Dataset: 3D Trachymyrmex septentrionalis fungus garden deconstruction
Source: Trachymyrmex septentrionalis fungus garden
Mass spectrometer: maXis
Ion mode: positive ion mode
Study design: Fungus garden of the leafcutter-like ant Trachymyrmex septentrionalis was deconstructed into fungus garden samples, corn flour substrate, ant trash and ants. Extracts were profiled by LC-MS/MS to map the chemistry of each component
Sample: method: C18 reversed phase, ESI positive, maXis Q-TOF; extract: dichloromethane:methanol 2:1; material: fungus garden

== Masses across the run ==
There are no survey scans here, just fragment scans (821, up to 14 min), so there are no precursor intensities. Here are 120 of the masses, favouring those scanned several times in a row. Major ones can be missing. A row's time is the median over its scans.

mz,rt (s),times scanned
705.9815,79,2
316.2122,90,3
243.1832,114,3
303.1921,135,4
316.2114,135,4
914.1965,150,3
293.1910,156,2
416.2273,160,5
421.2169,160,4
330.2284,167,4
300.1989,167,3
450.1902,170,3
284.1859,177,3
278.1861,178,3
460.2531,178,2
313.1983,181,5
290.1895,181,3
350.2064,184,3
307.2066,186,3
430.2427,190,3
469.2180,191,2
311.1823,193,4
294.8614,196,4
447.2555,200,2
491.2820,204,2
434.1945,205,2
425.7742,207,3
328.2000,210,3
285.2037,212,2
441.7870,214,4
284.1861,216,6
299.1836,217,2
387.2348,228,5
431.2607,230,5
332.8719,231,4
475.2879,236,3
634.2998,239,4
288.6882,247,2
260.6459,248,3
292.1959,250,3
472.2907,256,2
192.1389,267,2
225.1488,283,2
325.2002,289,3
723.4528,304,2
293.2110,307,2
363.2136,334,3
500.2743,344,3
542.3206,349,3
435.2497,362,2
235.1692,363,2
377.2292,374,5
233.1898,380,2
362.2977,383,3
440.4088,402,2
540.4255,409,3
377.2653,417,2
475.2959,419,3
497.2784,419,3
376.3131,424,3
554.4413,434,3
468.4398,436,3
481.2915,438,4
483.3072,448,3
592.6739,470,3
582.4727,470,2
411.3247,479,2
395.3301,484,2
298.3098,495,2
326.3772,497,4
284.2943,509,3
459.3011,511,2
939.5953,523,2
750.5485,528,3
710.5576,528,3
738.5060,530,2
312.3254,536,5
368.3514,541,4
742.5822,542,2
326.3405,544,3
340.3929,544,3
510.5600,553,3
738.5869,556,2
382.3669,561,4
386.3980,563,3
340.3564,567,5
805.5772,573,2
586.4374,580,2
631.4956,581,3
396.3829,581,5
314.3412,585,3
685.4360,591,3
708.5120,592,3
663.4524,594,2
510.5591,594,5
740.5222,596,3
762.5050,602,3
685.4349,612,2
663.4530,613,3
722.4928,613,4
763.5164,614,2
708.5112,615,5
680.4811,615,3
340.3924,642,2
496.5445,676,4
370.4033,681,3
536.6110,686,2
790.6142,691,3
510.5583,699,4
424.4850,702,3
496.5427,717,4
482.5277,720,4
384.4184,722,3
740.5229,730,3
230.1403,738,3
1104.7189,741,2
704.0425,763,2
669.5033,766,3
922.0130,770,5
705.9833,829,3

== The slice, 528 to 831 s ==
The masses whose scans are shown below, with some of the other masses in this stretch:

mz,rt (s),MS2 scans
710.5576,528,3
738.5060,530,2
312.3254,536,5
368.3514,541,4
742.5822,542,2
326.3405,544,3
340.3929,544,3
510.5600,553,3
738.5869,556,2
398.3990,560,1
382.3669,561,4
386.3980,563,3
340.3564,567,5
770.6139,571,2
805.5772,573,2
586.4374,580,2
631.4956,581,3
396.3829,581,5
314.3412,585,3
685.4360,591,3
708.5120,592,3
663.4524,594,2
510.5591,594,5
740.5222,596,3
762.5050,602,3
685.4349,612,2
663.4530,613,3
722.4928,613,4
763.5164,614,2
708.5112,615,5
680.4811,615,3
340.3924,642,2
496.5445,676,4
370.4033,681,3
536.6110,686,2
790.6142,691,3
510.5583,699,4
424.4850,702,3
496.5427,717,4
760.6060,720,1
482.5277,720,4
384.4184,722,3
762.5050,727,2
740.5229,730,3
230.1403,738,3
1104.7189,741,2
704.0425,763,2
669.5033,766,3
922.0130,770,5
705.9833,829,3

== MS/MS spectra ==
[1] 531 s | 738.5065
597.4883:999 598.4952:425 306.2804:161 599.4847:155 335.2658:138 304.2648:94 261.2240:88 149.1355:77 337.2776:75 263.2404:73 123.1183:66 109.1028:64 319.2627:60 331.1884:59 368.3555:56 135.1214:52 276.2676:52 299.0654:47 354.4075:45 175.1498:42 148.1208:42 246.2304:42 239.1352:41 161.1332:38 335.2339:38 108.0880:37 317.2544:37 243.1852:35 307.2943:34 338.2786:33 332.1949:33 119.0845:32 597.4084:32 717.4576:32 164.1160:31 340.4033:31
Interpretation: Level 3: PE 36:5 | C41H72NO8P | [M+H]+. Only the total of carbons and double bonds is known.
Annotated peaks: 123.1183: C9H15+; 175.1498: C13H19+; 261.2240: C18H29O+; 304.2648: C20H34NO+; 306.2804: C20H36NO+; 319.2627: C21H35O2+; 331.1884: C13H32O7P+; 368.3555: C23H46NO2+; 598.4952: C35H69NO4P+

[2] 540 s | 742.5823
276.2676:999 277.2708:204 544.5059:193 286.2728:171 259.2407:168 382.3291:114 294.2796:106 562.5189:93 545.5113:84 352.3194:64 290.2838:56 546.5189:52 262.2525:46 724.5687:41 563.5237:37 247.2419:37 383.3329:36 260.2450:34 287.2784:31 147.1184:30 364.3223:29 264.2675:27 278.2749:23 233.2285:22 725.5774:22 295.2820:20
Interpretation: [M+H]+ of HexCer 36:2;O3, C42H79NO9. Estimated probability 0.96.
Annotated peaks: 262.2525: C18H32N+; 276.2676: C19H34N+; 290.2838: C20H36N+; 294.2796: C19H36NO+; 562.5189: C36H68NO3+

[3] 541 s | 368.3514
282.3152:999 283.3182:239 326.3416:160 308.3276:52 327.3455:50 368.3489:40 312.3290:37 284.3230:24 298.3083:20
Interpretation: The ion is C23H46NO2+. Estimated probability 0.99.
Annotated peaks: 282.3152: C19H40N+ (loss of C4H6O2); 326.3416: C21H44NO+ (loss of C2H2O)

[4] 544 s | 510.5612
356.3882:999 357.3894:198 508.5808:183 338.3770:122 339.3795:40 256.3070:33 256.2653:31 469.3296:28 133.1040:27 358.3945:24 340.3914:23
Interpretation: Formula candidates: C34H72NO+ 0.44. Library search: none.

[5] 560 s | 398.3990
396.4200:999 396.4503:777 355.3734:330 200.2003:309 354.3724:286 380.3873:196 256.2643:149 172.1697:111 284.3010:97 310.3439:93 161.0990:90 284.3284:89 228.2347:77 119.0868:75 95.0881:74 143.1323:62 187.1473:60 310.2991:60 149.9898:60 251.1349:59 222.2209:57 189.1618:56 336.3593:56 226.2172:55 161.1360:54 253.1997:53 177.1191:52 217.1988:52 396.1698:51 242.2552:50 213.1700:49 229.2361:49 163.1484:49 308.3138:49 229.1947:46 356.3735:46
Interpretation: Tentative composition C25H52NO2+. Much of the strong signal is not assigned to this ion.

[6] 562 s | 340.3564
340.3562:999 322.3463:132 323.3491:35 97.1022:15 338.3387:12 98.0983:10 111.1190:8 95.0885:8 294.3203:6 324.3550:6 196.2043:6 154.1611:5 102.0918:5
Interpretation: Ion C22H46NO+, likely [M+H]+ of C22H45NO; structure open. Estimated probability 0.91.
Annotated peaks: 97.1022: C7H13+; 102.0918: C5H12NO+; 322.3463: C22H44N+ (loss of H2O); 340.3562: precursor
Candidates for C22H45NO [M+H]+, with the chance of each: 2-[[(Z)-icos-11-enyl]amino]ethanol, CCCCCCCCC=CCCCCCCCCCCNCCO 28%; 3-(nonadec-1-enylamino)propan-1-ol, CCCCCCCCCCCCCCCCCC=CNCCCO 6%; CCCCCCCCCCCCCCCCC1CCC(O)C(C)N1 (in silico) 3%; not listed 63%

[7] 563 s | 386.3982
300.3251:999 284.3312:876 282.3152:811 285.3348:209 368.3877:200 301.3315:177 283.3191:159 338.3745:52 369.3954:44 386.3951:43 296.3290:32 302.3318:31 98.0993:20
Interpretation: Ion C24H52NO2+, likely [M+H]+ of C24H51NO2; structure open. Estimated probability 0.72.
Annotated peaks: 282.3152: C19H40N+; 284.3312: C19H42N+; 300.3251: C19H42NO+ (loss of C5H10O); 368.3877: C24H50NO+ (loss of H2O)

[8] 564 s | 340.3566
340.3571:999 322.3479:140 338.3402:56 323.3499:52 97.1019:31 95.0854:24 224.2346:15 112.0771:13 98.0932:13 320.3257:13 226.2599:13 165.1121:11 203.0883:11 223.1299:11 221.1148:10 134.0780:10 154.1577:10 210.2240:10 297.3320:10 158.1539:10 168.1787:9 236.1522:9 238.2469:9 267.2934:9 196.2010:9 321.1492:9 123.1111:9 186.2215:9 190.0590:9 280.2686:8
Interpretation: The ion is C22H46NO+. Estimated probability 0.94.
Annotated peaks: 95.0854: C7H11+; 97.1019: C7H13+; 158.1539: C9H20NO+; 186.2215: C12H28N+; 322.3479: C22H44N+ (loss of H2O); 340.3571: precursor

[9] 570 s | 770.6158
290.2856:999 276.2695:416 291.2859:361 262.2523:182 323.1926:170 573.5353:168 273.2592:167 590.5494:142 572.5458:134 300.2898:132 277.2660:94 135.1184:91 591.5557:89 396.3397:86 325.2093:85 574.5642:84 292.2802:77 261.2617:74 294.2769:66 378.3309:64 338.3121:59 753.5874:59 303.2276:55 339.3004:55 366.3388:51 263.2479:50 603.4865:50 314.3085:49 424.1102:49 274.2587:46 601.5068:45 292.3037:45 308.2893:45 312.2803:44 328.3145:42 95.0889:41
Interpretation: Probably HexCer 38:2;O3, C44H83NO9, as [M+H]+. Estimated probability 0.75.
Annotated peaks: 135.1184: C10H15+; 262.2523: C18H32N+; 273.2592: C20H33+; 276.2695: C19H34N+; 290.2856: C20H36N+; 300.2898: C18H38NO2+; 314.3085: C19H40NO2+; 366.3388: C23H44NO2+; 572.5458: C38H70NO2+; 590.5494: C38H72NO3+; 591.5557: C42H71O+; 601.5068: C35H69O7+; 603.4865: C34H67O8+; 753.5874: C44H81O9+ (loss of NH3)

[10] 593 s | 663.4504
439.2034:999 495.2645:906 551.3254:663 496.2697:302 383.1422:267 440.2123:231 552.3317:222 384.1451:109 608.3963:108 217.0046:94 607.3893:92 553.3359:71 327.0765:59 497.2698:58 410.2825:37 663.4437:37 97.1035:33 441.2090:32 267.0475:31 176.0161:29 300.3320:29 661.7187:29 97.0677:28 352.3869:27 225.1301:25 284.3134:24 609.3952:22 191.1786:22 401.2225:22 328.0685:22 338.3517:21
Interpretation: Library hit: Tris(2,4-di-tert-butylphenyl)phosphate; C42H63O4P; [M+H]+; CC(C)(C)c1ccc(OP(=O)(Oc2ccc(C(C)(C)C)cc2C(C)(C)C)Oc2ccc(C(C)(C)C)cc2C(C)(C)C)c(C(C)(C)C)c1.
Annotated peaks: 383.1422: C22H24O4P+; 439.2034: C26H32O4P+; 440.2123: C26H33O4P+•; 495.2645: C30H40O4P+; 607.3893: C38H56O4P+ (loss of C4H8)

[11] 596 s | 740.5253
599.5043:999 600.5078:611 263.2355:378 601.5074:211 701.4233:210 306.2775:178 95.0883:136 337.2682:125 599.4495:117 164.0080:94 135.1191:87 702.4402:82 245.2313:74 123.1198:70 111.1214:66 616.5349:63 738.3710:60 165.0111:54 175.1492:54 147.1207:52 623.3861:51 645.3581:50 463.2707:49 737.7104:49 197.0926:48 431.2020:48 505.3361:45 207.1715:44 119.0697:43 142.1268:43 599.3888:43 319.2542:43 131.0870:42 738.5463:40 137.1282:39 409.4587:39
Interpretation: phosphatidylethanolamine; PE 36:4; C41H74NO8P; [M+H]+.
Annotated peaks: 119.0697: C5H11O3+; 131.0870: C10H11+; 175.1492: C13H19+; 599.4495: C34H64O6P+; 599.5043: C39H67O4+; 616.5349: C39H70NO4+

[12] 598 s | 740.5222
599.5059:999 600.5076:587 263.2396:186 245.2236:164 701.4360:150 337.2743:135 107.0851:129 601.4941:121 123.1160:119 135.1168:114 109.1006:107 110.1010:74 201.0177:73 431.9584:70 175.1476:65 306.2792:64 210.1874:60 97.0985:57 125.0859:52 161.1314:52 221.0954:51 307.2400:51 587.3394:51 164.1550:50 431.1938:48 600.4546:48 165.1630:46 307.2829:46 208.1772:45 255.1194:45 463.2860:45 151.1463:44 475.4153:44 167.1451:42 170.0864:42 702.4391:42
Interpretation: PE 36:4, C41H74NO8P, [M+H]+; phosphatidylethanolamine by its class-specific fragments. Only the total of carbons and double bonds is known.
Annotated peaks: 107.0851: C8H11+; 109.1006: C8H13+; 135.1168: C10H15+; 175.1476: C13H19+; 210.1874: C13H24NO+; 255.1194: C20H15+; 263.2396: C18H31O+; 306.2792: C20H36NO+; 307.2400: C16H36O3P+; 337.2743: C21H37O3+; 475.4153: C31H55O3+; 599.5059: C39H67O4+

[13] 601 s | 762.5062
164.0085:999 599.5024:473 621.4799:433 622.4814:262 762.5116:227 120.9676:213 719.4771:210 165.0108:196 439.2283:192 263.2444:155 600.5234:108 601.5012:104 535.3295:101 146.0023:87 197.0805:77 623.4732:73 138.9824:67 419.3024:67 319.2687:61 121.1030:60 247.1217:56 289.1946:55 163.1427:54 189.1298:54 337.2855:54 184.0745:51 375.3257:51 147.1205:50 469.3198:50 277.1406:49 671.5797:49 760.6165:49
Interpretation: The ion is C41H74NNaO8P+. This ion alone may not settle the call. Estimated probability 0.91.
Annotated peaks: 164.0085: C2H8NNaO4P+; 277.1406: C14H22NaO4+; 439.2283: C23H36O6P+; 623.4732: C40H63O5+; 762.5116: precursor

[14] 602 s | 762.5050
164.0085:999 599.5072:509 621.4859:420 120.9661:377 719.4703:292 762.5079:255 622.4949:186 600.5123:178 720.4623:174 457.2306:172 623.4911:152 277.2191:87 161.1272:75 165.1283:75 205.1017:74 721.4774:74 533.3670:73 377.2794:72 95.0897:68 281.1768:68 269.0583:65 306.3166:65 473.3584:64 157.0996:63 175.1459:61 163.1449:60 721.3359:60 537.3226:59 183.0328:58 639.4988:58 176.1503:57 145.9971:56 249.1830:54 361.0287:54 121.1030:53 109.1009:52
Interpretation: Ion C41H74NNaO8P+, likely [M+Na]+ of C41H74NO8P; structure open. Estimated probability 0.90.
Annotated peaks: 109.1009: C8H13+; 164.0085: C2H8NNaO4P+; 165.1283: C11H17O+; 205.1017: C16H13+; 249.1830: C14H26NaO2+; 277.2191: C18H29O2+; 281.1768: C16H25O4+; 306.3166: C21H40N+; 621.4859: C39H66NaO4+; 720.4623: C38H68NNaO8P+ (loss of C3H6); 762.5079: precursor

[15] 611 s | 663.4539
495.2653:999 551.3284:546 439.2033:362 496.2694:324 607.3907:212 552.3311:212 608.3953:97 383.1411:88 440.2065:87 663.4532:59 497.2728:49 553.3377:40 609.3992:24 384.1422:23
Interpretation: [M+H]+ of Tris(2,4-di-tert-butylphenyl)phosphate (C42H63O4P); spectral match. CC(C)(C)c1ccc(OP(=O)(Oc2ccc(C(C)(C)C)cc2C(C)(C)C)Oc2ccc(C(C)(C)C)cc2C(C)(C)C)c(C(C)(C)C)c1.
Annotated peaks: 383.1411: C22H24O4P+; 439.2033: C26H32O4P+; 495.2653: C30H40O4P+; 551.3284: C34H48O4P+; 607.3907: C38H56O4P+ (loss of C4H8); 663.4532: precursor

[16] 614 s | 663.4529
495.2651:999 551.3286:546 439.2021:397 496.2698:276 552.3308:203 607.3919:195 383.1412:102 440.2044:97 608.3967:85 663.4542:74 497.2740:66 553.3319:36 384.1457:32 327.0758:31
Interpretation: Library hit: Tris(2,4-di-tert-butylphenyl)phosphate; C42H63O4P; [M+H]+; CC(C)(C)c1ccc(OP(=O)(Oc2ccc(C(C)(C)C)cc2C(C)(C)C)Oc2ccc(C(C)(C)C)cc2C(C)(C)C)c(C(C)(C)C)c1. Stereochemistry is not determined.
Annotated peaks: 383.1412: C22H24O4P+; 439.2021: C26H32O4P+; 495.2651: C30H40O4P+; 551.3286: C34H48O4P+; 607.3919: C38H56O4P+ (loss of C4H8); 663.4542: precursor

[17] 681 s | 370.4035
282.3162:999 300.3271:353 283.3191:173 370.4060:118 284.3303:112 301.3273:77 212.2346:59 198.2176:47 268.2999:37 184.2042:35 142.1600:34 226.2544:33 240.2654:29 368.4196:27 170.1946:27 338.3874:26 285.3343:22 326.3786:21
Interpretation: The ion is C24H52NO+. Estimated probability 0.99.
Annotated peaks: 282.3162: C19H40N+ (loss of C5H12O); 284.3303: C19H42N+ (loss of C5H10O); 300.3271: C19H42NO+ (loss of C5H10); 370.4060: precursor

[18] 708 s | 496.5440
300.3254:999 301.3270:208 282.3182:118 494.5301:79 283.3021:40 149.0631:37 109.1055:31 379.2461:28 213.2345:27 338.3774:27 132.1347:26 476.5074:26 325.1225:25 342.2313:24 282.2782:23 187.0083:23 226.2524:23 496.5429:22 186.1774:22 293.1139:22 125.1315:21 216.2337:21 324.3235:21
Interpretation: The ion is C33H70NO+. Estimated probability 0.98.
Annotated peaks: 282.3182: C19H40N+; 300.3254: C19H42NO+; 496.5429: precursor

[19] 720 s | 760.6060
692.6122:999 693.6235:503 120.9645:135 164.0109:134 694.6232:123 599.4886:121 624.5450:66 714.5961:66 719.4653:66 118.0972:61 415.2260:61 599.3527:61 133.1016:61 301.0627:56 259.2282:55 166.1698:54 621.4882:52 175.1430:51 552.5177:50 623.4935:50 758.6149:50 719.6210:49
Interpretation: Low-mass fragments fit 133.1016 C10H13+, 118.0972 C4H12N3O+. Formula: undetermined. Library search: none.

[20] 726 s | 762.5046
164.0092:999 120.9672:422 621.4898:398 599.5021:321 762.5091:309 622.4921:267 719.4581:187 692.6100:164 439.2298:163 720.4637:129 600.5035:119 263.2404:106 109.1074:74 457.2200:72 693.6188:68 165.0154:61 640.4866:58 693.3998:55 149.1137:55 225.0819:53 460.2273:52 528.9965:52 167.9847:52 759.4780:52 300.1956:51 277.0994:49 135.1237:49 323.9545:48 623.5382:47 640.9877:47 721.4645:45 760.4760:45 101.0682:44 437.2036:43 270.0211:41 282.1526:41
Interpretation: Ion C41H74NNaO8P+, likely [M+Na]+ of C41H74NO8P; structure open. Estimated probability 0.90.
Annotated peaks: 164.0092: C2H8NNaO4P+; 622.4921: C35H70NNaO4P+; 623.5382: C40H72NaO3+; 720.4637: C38H68NNaO8P+ (loss of C3H6); 762.5091: precursor

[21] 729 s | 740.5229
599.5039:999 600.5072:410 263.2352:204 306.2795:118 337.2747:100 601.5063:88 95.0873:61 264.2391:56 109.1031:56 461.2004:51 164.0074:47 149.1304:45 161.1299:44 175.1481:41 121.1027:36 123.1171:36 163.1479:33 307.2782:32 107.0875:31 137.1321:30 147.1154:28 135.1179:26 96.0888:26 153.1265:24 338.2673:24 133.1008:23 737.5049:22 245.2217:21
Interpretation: Comes out with scan 20, and together they fit one molecule, C41H74NO8P, as [M+Na]+ there and [M+H]+ here. phosphatidylethanolamine; PE 36:4; C41H74NO8P; [M+H]+.
Annotated peaks: 175.1481: C13H19+; 306.2795: C20H36NO+; 337.2747: C21H37O3+; 599.5039: C39H67O4+

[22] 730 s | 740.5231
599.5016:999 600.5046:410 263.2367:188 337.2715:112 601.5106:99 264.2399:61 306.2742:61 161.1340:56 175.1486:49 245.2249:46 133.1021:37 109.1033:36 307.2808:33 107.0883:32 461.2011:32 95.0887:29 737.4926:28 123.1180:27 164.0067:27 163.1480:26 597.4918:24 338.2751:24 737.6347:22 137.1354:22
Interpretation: Elutes with scan 20, and together they fit one molecule, C41H74NO8P, as [M+Na]+ there and [M+H]+ here. Fragments are those of a phosphatidylethanolamine. Mass fits PE 36:4, C41H74NO8P, as [M+H]+. Sum composition; the individual chains are not resolved.
Annotated peaks: 161.1340: C12H17+; 175.1486: C13H19+; 263.2367: C18H31O+; 599.5016: C39H67O4+

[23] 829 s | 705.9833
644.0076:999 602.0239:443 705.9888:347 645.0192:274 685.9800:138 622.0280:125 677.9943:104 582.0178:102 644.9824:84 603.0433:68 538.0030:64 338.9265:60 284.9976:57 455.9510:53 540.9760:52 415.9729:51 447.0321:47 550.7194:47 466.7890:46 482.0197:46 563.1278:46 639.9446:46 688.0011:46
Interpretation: Precursor loses HF to 685.9800, CO to 677.9943. Formula: undetermined. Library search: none.

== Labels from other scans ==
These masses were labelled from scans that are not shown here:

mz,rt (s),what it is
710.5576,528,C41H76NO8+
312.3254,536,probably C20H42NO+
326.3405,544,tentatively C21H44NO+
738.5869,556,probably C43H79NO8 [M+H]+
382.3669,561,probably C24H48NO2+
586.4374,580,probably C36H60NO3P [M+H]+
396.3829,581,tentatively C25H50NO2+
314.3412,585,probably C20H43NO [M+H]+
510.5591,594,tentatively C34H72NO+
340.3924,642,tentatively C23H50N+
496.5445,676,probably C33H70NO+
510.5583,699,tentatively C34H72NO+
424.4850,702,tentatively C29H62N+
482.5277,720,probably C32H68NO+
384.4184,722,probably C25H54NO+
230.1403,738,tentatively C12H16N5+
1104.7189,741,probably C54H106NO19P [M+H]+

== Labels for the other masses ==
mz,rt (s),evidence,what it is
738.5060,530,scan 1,"PE 36:5, C41H72NO8P [M+H]+"
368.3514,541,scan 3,C23H46NO2+
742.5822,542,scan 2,"HexCer 36:2;O3, C42H79NO9 [M+H]+"
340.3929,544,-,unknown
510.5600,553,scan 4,unknown
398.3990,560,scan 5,tentatively C25H52NO2+ (the spectrum may be mixed)
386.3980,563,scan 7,probably C24H51NO2 [M+H]+
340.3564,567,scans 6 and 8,probably C22H45NO [M+H]+
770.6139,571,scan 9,"likely HexCer 38:2;O3, C44H83NO9 [M+H]+"
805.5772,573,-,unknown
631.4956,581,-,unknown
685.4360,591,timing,"probably [M+Na]+ of the molecule that gives 663.4524 (putatively Tris(2,4-di-tert-butylphenyl)phosphate), usually a lab contaminant"
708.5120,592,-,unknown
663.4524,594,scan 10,"putatively Tris(2,4-di-tert-butylphenyl)phosphate, C42H63O4P [M+H]+, usually a lab contaminant"
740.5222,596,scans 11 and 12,"PE 36:4, C41H74NO8P [M+H]+"
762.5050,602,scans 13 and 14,probably C41H74NO8P [M+Na]+
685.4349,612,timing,"probably [M+Na]+ of the molecule that gives 663.4530 (putatively Tris(2,4-di-tert-butylphenyl)phosphate), usually a lab contaminant"
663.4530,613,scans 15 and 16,"putatively Tris(2,4-di-tert-butylphenyl)phosphate, C42H63O4P [M+H]+, usually a lab contaminant"
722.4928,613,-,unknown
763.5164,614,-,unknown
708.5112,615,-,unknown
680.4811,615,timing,"probably [M+NH4]+ of the molecule that gives 663.4530 (putatively Tris(2,4-di-tert-butylphenyl)phosphate), usually a lab contaminant"
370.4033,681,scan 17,C24H52NO+
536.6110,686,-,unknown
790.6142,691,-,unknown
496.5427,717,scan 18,C33H70NO+
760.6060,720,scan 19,unknown
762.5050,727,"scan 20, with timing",probably [M+Na]+ of the molecule that gives 740.5229 (PE 36:4)
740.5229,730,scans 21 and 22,"PE 36:4, C41H74NO8P [M+H]+"
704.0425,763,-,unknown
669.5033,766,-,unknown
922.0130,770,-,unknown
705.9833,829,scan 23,unknown

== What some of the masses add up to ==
- At 594 s, 2 masses probably come from one molecule, putatively Tris(2,4-di-tert-butylphenyl)phosphate (C42H63O4P), usually a lab contaminant: 663.4524 [M+H]+ and 685.4360 [M+Na]+.
- At 613 s, 3 masses probably come from one molecule, putatively Tris(2,4-di-tert-butylphenyl)phosphate (C42H63O4P), usually a lab contaminant: 663.4530 [M+H]+, 685.4349 [M+Na]+ and 680.4811 [M+NH4]+.
- At 730 s, 2 masses probably come from one molecule, PE 36:4 (C41H74NO8P): 740.5229 [M+H]+ and 762.5050 [M+Na]+.